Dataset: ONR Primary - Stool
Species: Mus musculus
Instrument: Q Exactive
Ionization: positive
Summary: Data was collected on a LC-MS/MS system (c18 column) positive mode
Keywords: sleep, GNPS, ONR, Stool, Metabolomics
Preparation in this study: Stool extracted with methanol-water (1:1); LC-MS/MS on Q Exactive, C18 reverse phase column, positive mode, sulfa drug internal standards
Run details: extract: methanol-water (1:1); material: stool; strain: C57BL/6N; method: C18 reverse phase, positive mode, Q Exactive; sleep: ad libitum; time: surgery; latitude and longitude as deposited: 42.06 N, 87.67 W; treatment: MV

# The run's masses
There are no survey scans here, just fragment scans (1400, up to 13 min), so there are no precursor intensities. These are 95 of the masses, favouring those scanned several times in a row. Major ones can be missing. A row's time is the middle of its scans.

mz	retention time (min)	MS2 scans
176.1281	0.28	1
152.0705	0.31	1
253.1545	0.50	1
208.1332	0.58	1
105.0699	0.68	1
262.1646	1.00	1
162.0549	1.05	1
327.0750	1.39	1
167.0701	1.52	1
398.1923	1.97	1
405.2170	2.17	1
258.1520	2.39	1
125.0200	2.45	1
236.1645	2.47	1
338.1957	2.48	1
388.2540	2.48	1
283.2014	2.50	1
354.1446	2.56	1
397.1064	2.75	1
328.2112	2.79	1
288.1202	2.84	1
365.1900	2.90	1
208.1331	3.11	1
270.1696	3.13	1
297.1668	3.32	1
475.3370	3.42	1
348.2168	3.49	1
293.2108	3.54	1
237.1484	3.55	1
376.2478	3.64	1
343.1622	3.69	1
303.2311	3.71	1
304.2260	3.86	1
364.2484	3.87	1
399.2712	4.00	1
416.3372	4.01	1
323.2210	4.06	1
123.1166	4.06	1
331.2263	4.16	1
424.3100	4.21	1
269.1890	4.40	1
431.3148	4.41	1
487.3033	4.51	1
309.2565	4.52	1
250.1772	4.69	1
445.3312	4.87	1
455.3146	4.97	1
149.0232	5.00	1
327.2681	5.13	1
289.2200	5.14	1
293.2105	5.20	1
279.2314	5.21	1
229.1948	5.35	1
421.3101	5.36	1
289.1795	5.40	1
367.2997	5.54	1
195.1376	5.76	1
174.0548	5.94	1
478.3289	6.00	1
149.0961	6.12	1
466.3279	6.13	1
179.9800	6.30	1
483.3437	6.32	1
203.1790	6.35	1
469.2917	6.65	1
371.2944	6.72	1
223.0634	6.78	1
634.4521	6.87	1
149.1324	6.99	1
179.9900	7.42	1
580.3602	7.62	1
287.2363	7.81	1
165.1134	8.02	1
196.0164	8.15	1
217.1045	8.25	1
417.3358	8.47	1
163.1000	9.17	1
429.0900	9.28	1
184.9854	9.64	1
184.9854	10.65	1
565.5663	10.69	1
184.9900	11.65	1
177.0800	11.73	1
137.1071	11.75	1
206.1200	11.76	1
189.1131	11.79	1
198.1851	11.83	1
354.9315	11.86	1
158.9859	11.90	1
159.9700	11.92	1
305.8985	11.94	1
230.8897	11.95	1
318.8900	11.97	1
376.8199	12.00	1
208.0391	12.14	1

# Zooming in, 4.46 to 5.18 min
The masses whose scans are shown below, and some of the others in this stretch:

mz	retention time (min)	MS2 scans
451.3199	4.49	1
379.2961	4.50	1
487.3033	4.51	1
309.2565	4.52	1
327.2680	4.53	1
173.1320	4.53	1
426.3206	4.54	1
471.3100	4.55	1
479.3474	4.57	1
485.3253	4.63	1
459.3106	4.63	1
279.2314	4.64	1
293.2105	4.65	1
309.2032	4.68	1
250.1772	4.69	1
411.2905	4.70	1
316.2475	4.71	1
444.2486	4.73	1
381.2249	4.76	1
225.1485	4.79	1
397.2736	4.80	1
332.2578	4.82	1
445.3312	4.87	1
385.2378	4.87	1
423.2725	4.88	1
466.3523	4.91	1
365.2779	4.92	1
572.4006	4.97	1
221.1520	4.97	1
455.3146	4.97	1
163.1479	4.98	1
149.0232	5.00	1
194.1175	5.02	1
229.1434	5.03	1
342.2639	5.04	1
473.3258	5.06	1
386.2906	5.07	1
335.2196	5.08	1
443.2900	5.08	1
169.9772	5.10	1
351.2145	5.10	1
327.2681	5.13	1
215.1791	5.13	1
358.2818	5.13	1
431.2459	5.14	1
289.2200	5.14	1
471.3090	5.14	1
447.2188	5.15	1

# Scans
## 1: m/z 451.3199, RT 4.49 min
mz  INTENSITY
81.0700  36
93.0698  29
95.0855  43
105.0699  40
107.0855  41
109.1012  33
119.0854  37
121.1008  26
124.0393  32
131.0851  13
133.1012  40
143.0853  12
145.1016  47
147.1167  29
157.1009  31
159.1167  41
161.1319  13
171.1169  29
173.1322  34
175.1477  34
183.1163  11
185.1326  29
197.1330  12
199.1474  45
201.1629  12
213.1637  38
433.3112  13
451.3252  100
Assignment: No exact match. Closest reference: enoxolone, CC1(C(=O)O)CCC2(C)CCC3(C)C(=CC(=O)C4C5(C)CCC(O)C(C)(C)C5CCC43C)C2C1 ([M+H-H2O]+ 453.3363), shifted by -2.0157 (-H2). (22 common, 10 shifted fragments) That gives C30H43O3+. The link is tentative.
Assigned peaks:
- 81.0700 = C6H9+
- 93.0698 = C7H9+
- 95.0855 = C7H11+
- 105.0699 = C8H9+
- 107.0855 = C8H11+
- 109.1012 = C8H13+
- 119.0854 = C9H11+
- 121.1008 = C9H13+
- 131.0851 = C10H11+
- 133.1012 = C10H13+
- 143.0853 = C11H11+
- 145.1016 = C11H13+
- 147.1167 = C11H15+
- 157.1009 = C12H13+
- 159.1167 = C12H15+
- 161.1319 = C12H17+
- 171.1169 = C13H15+
- 173.1322 = C13H17+
- 175.1477 = C13H19+
- 183.1163 = C14H15+
- 185.1326 = C14H17+
- 197.1330 = C15H17+
- 199.1474 = C15H19+
- 201.1629 = C15H21+
- 433.3112 = C30H41O2+
- 451.3252 = precursor

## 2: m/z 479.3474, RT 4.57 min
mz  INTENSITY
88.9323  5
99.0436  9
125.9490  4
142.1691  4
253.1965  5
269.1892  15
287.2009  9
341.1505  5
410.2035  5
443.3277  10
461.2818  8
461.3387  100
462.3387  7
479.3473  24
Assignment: Formula candidates: C27H47N2O5+, score 0.93. Top candidate: [M+H]+ of C27H46N2O5. If C27H47N2O5+: fragment formulas: 461.3387 C27H45N2O4+, 443.3277 C27H43N2O3+, 287.2009 C19H27O2+, 99.0436 C5H7O2+. Neutral losses: H2O to 461.3387, 2 H2O to 443.3277.

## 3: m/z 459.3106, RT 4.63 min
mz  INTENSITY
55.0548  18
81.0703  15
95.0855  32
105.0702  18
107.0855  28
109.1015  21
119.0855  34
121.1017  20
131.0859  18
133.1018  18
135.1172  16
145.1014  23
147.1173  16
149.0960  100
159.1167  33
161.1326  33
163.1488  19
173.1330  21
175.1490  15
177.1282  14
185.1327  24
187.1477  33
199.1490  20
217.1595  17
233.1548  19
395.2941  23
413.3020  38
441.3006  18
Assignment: Ion C28H43O5+, likely [M+H]+ of C28H42O5; structure open. Estimated probability 0.75.
Assigned peaks:
- 55.0548 = C4H7+
- 81.0703 = C6H9+
- 95.0855 = C7H11+
- 105.0702 = C8H9+
- 107.0855 = C8H11+
- 109.1015 = C8H13+
- 119.0855 = C9H11+
- 121.1017 = C9H13+
- 131.0859 = C10H11+
- 133.1018 = C10H13+
- 135.1172 = C10H15+
- 145.1014 = C11H13+
- 147.1173 = C11H15+
- 149.0960 = C10H13O+
- 159.1167 = C12H15+
- 161.1326 = C12H17+
- 163.1488 = C12H19+
- 173.1330 = C13H17+
- 175.1490 = C13H19+
- 177.1282 = C12H17O+
- 185.1327 = C14H17+
- 187.1477 = C14H19+
- 199.1490 = C15H19+
- 217.1595 = C15H21O+
- 395.2941 = C27H39O2+
- 441.3006 = C28H41O4+

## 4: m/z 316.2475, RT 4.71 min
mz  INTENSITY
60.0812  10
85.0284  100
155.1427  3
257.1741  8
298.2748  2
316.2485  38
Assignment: [M+H]+ of CAR 10:0, C17H33NO4; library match, given at the level the spectrum supports.
Assigned peaks:
- 60.0812 = C3H10N+
- 85.0284 = C4H5O2+
- 155.1427 = C10H19O+
- 257.1741 = C14H25O4+
- 316.2485 = precursor

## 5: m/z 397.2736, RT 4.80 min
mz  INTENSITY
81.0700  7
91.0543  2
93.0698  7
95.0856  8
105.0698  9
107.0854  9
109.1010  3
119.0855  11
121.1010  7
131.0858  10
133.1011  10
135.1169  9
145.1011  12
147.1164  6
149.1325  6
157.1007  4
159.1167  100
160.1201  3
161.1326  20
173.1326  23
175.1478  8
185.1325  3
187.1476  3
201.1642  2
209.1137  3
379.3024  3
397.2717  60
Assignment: Best ion formula, uncertain: C26H37O3+. Estimated probability 0.58.
Assigned peaks:
- 81.0700 = C6H9+
- 93.0698 = C7H9+
- 95.0856 = C7H11+
- 105.0698 = C8H9+
- 107.0854 = C8H11+
- 119.0855 = C9H11+
- 121.1010 = C9H13+
- 131.0858 = C10H11+
- 133.1011 = C10H13+
- 135.1169 = C10H15+
- 145.1011 = C11H13+
- 147.1164 = C11H15+
- 149.1325 = C11H17+
- 159.1167 = C12H15+
- 161.1326 = C12H17+
- 173.1326 = C13H17+
- 175.1478 = C13H19+
- 397.2717 = precursor

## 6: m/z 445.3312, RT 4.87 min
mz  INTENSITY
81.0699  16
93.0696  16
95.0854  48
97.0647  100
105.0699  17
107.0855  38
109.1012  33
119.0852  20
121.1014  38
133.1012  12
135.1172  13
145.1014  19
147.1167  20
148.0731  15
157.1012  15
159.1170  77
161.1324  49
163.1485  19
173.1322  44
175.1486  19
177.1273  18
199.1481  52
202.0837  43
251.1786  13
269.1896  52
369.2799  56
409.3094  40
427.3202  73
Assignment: The ion is C28H45O4+. Estimated probability 1.00.
Assigned peaks:
- 81.0699 = C6H9+
- 93.0696 = C7H9+
- 95.0854 = C7H11+
- 97.0647 = C6H9O+
- 105.0699 = C8H9+
- 107.0855 = C8H11+
- 109.1012 = C8H13+
- 119.0852 = C9H11+
- 121.1014 = C9H13+
- 133.1012 = C10H13+
- 135.1172 = C10H15+
- 145.1014 = C11H13+
- 147.1167 = C11H15+
- 157.1012 = C12H13+
- 159.1170 = C12H15+
- 161.1324 = C12H17+
- 163.1485 = C12H19+
- 173.1322 = C13H17+
- 175.1486 = C13H19+
- 177.1273 = C12H17O+
- 199.1481 = C15H19+
- 269.1896 = C19H25O+
- 369.2799 = C25H37O2+
- 409.3094 = C28H41O2+
- 427.3202 = C28H43O3+

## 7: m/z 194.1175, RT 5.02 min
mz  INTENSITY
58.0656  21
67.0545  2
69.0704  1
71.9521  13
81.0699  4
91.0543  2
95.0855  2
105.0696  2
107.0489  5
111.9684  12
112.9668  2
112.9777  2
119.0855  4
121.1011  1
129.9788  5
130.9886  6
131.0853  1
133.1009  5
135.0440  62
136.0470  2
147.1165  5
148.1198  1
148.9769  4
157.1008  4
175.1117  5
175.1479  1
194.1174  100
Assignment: Ion C11H16NO2+, likely [M]+ of C11H16NO2; structure open. Estimated probability 0.78.
Assigned peaks:
- 58.0656 = C3H8N+
- 81.0699 = C6H9+
- 107.0489 = C7H7O+
- 119.0855 = C9H11+
- 133.1009 = C10H13+
- 135.0440 = C8H7O2+
- 194.1174 = precursor
Possible structures for C11H16NO2 [M]+ (probability):
- 48% (4-carboxyphenyl)methyl-trimethylazanium, C[N+](C)(C)Cc1ccc(C(=O)O)cc1
- 3% (3-carboxyphenyl)methyl-trimethylazanium, C[N+](C)(C)Cc1cccc(C(=O)O)c1
- 49% none of these

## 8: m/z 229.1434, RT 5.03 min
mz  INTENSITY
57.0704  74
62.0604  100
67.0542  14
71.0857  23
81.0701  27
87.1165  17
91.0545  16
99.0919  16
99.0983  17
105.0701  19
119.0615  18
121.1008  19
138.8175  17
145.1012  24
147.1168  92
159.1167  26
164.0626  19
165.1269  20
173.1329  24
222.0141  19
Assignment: Ion C12H21O4+, likely [M+H]+ of C12H20O4; structure open. A better scan would help confirm this. Estimated probability 0.86.
Assigned peaks:
- 57.0704 = C4H9+
- 67.0542 = C5H7+
- 71.0857 = C5H11+
- 81.0701 = C6H9+
- 87.1165 = C6H15+
- 91.0545 = C7H7+
- 105.0701 = C8H9+
- 121.1008 = C9H13+
- 145.1012 = C11H13+
- 147.1168 = C11H15+
- 165.1269 = C11H17O+

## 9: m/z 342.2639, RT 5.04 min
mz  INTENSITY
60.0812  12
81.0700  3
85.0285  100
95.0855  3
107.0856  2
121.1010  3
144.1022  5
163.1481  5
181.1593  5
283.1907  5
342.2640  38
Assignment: acylcarnitine; CAR 12:1; C19H35NO4; [M+H]+.
Assigned peaks:
- 60.0812 = C3H10N+
- 85.0285 = C4H5O2+
- 144.1022 = C7H14NO2+
- 163.1481 = C12H19+
- 181.1593 = C12H21O+
- 283.1907 = C16H27O4+
- 342.2640 = precursor

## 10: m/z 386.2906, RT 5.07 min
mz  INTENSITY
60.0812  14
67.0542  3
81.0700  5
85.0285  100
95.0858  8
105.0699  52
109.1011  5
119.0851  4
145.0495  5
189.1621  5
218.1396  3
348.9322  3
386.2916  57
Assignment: Lipid: CAR 14:1;O (C21H39NO5, [M+H]+).
Assigned peaks:
- 60.0812 = C3H10N+
- 81.0700 = C6H9+
- 85.0285 = C4H5O2+
- 95.0858 = C7H11+
- 105.0699 = C8H9+
- 109.1011 = C8H13+
- 119.0851 = C9H11+
- 145.0495 = C6H9O4+
- 386.2916 = precursor

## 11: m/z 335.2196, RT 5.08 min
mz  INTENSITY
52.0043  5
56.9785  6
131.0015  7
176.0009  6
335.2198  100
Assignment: Best ion formula, uncertain: C18H32NaO4+. A better scan would help confirm this.

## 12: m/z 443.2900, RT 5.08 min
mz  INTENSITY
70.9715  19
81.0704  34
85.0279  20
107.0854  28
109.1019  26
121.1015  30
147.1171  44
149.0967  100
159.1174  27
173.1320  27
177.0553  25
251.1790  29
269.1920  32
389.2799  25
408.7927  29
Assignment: Formula candidates: C26H39N2O4+, score 0.63. Top candidate: [M+H]+ of C26H38N2O4. If C26H39N2O4+: assigned ions: 389.2799 C23H37N2O3+, 251.1790 C19H23+, 177.0553 C10H9O3+, 173.1320 C13H17+, 159.1174 C12H15+, 149.0967 C10H13O+, 147.1171 C11H15+, 121.1015 C9H13+, 109.1019 C8H13+, 107.0854 C8H11+, 85.0279 C4H5O2+, 81.0704 C6H9+.

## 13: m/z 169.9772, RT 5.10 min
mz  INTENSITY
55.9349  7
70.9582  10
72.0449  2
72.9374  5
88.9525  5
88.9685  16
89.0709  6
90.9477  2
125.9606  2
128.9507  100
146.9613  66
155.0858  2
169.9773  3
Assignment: Reads as inorganic or metal-containing ion. Estimated probability 0.80.

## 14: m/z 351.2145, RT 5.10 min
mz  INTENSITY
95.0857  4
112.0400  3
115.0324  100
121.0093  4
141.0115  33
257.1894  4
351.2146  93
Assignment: Best ion formula, uncertain: C20H31O5+. A better scan would help confirm this. Some main peaks are unassigned, so the spectrum may be mixed.

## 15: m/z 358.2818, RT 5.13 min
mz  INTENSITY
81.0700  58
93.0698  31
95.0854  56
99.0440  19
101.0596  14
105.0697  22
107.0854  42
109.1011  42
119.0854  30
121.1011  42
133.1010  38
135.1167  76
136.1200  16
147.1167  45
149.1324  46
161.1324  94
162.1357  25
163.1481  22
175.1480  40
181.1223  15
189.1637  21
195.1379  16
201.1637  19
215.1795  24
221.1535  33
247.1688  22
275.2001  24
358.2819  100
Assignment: The ion is C24H37O2+. The selected precursor is its M+1 isotope peak. Estimated probability 0.97.

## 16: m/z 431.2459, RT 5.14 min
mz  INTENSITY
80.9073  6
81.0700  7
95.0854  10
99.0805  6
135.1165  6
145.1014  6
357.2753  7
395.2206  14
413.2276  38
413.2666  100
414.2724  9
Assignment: Fragments with one fitting formula: 145.1014 C11H13+, 135.1165 C10H15+, 99.0805 C6H11O+, 95.0854 C7H11+, 81.0700 C6H9+.

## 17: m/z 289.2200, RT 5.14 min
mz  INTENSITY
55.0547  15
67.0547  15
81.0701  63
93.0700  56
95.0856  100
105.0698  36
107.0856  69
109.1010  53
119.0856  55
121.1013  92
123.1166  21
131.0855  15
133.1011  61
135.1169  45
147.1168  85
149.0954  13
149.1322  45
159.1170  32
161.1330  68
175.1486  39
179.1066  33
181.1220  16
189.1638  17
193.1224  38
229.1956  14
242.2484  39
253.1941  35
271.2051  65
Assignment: Fragments with one fitting formula: 81.0701 C6H9+, 67.0547 C5H7+, 55.0547 C4H7+.

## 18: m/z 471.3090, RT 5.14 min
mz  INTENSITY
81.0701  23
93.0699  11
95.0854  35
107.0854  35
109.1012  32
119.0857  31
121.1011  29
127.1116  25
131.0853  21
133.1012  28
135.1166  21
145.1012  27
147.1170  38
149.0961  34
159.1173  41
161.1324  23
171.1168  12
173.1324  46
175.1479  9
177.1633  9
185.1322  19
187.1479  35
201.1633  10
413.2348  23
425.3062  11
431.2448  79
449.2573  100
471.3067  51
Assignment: Fragments with one fitting formula: 173.1324 C13H17+, 171.1168 C13H15+, 161.1324 C12H17+, 159.1173 C12H15+, 149.0961 C10H13O+, 147.1170 C11H15+, 145.1012 C11H13+, 135.1166 C10H15+, 133.1012 C10H13+, 131.0853 C10H11+, 127.1116 C8H15O+, 121.1011 C9H13+, 119.0857 C9H11+, 109.1012 C8H13+, 107.0854 C8H11+, 95.0854 C7H11+, 93.0699 C7H9+, 81.0701 C6H9+.

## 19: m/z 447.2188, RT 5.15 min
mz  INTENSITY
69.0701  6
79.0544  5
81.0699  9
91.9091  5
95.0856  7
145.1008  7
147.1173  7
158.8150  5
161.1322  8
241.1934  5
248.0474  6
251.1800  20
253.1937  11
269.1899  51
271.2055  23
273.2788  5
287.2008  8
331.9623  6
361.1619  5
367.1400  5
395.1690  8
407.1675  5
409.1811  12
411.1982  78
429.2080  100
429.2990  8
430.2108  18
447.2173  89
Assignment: Formula candidates: C25H35O5S+, score 0.25. Neutral losses: H2O to 429.2080, 2 H2O to 411.1982. Fragments with one fitting formula: 161.1322 C12H17+, 147.1173 C11H15+, 145.1008 C11H13+, 95.0856 C7H11+, 81.0699 C6H9+, 79.0544 C6H7+, 69.0701 C5H9+.

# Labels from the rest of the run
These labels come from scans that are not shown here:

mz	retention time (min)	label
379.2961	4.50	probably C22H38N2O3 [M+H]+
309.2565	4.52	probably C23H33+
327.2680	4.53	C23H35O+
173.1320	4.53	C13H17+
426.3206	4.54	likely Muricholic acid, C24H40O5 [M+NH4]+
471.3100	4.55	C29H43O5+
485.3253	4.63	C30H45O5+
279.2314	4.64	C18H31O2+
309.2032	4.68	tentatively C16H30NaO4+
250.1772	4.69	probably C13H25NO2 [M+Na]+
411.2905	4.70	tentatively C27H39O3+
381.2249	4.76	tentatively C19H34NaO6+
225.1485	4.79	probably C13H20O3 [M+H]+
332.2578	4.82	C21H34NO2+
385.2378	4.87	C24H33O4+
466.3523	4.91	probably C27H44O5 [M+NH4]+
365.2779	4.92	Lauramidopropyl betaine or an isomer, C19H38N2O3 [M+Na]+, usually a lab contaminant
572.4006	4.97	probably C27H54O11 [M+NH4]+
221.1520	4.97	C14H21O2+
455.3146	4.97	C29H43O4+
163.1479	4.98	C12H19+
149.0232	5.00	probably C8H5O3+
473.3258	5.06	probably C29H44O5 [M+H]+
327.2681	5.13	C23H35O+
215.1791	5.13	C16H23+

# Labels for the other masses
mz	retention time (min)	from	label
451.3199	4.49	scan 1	C30H43O3+
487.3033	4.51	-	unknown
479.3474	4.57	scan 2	unknown
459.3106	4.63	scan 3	probably C28H42O5 [M+H]+
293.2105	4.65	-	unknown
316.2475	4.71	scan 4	putatively CAR 10:0, C17H33NO4 [M+H]+
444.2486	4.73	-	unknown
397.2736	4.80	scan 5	tentatively C26H37O3+
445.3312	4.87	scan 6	C28H45O4+
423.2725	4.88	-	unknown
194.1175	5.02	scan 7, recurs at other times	probably C11H16NO2 [M]+ (perhaps background, or a peak's tail)
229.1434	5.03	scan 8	probably C12H20O4 [M+H]+
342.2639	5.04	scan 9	CAR 12:1, C19H35NO4 [M+H]+
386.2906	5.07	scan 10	CAR 14:1;O, C21H39NO5 [M+H]+
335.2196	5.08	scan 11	tentatively C18H32NaO4+
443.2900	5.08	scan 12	unknown
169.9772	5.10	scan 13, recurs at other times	probably an inorganic or metal-containing ion (perhaps background, or a peak's tail)
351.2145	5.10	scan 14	tentatively C20H31O5+ (the spectrum may be mixed)
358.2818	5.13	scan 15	perhaps an isotope peak of C24H37O2+
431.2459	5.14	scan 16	unknown
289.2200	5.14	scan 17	unknown
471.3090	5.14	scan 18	unknown
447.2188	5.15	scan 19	unknown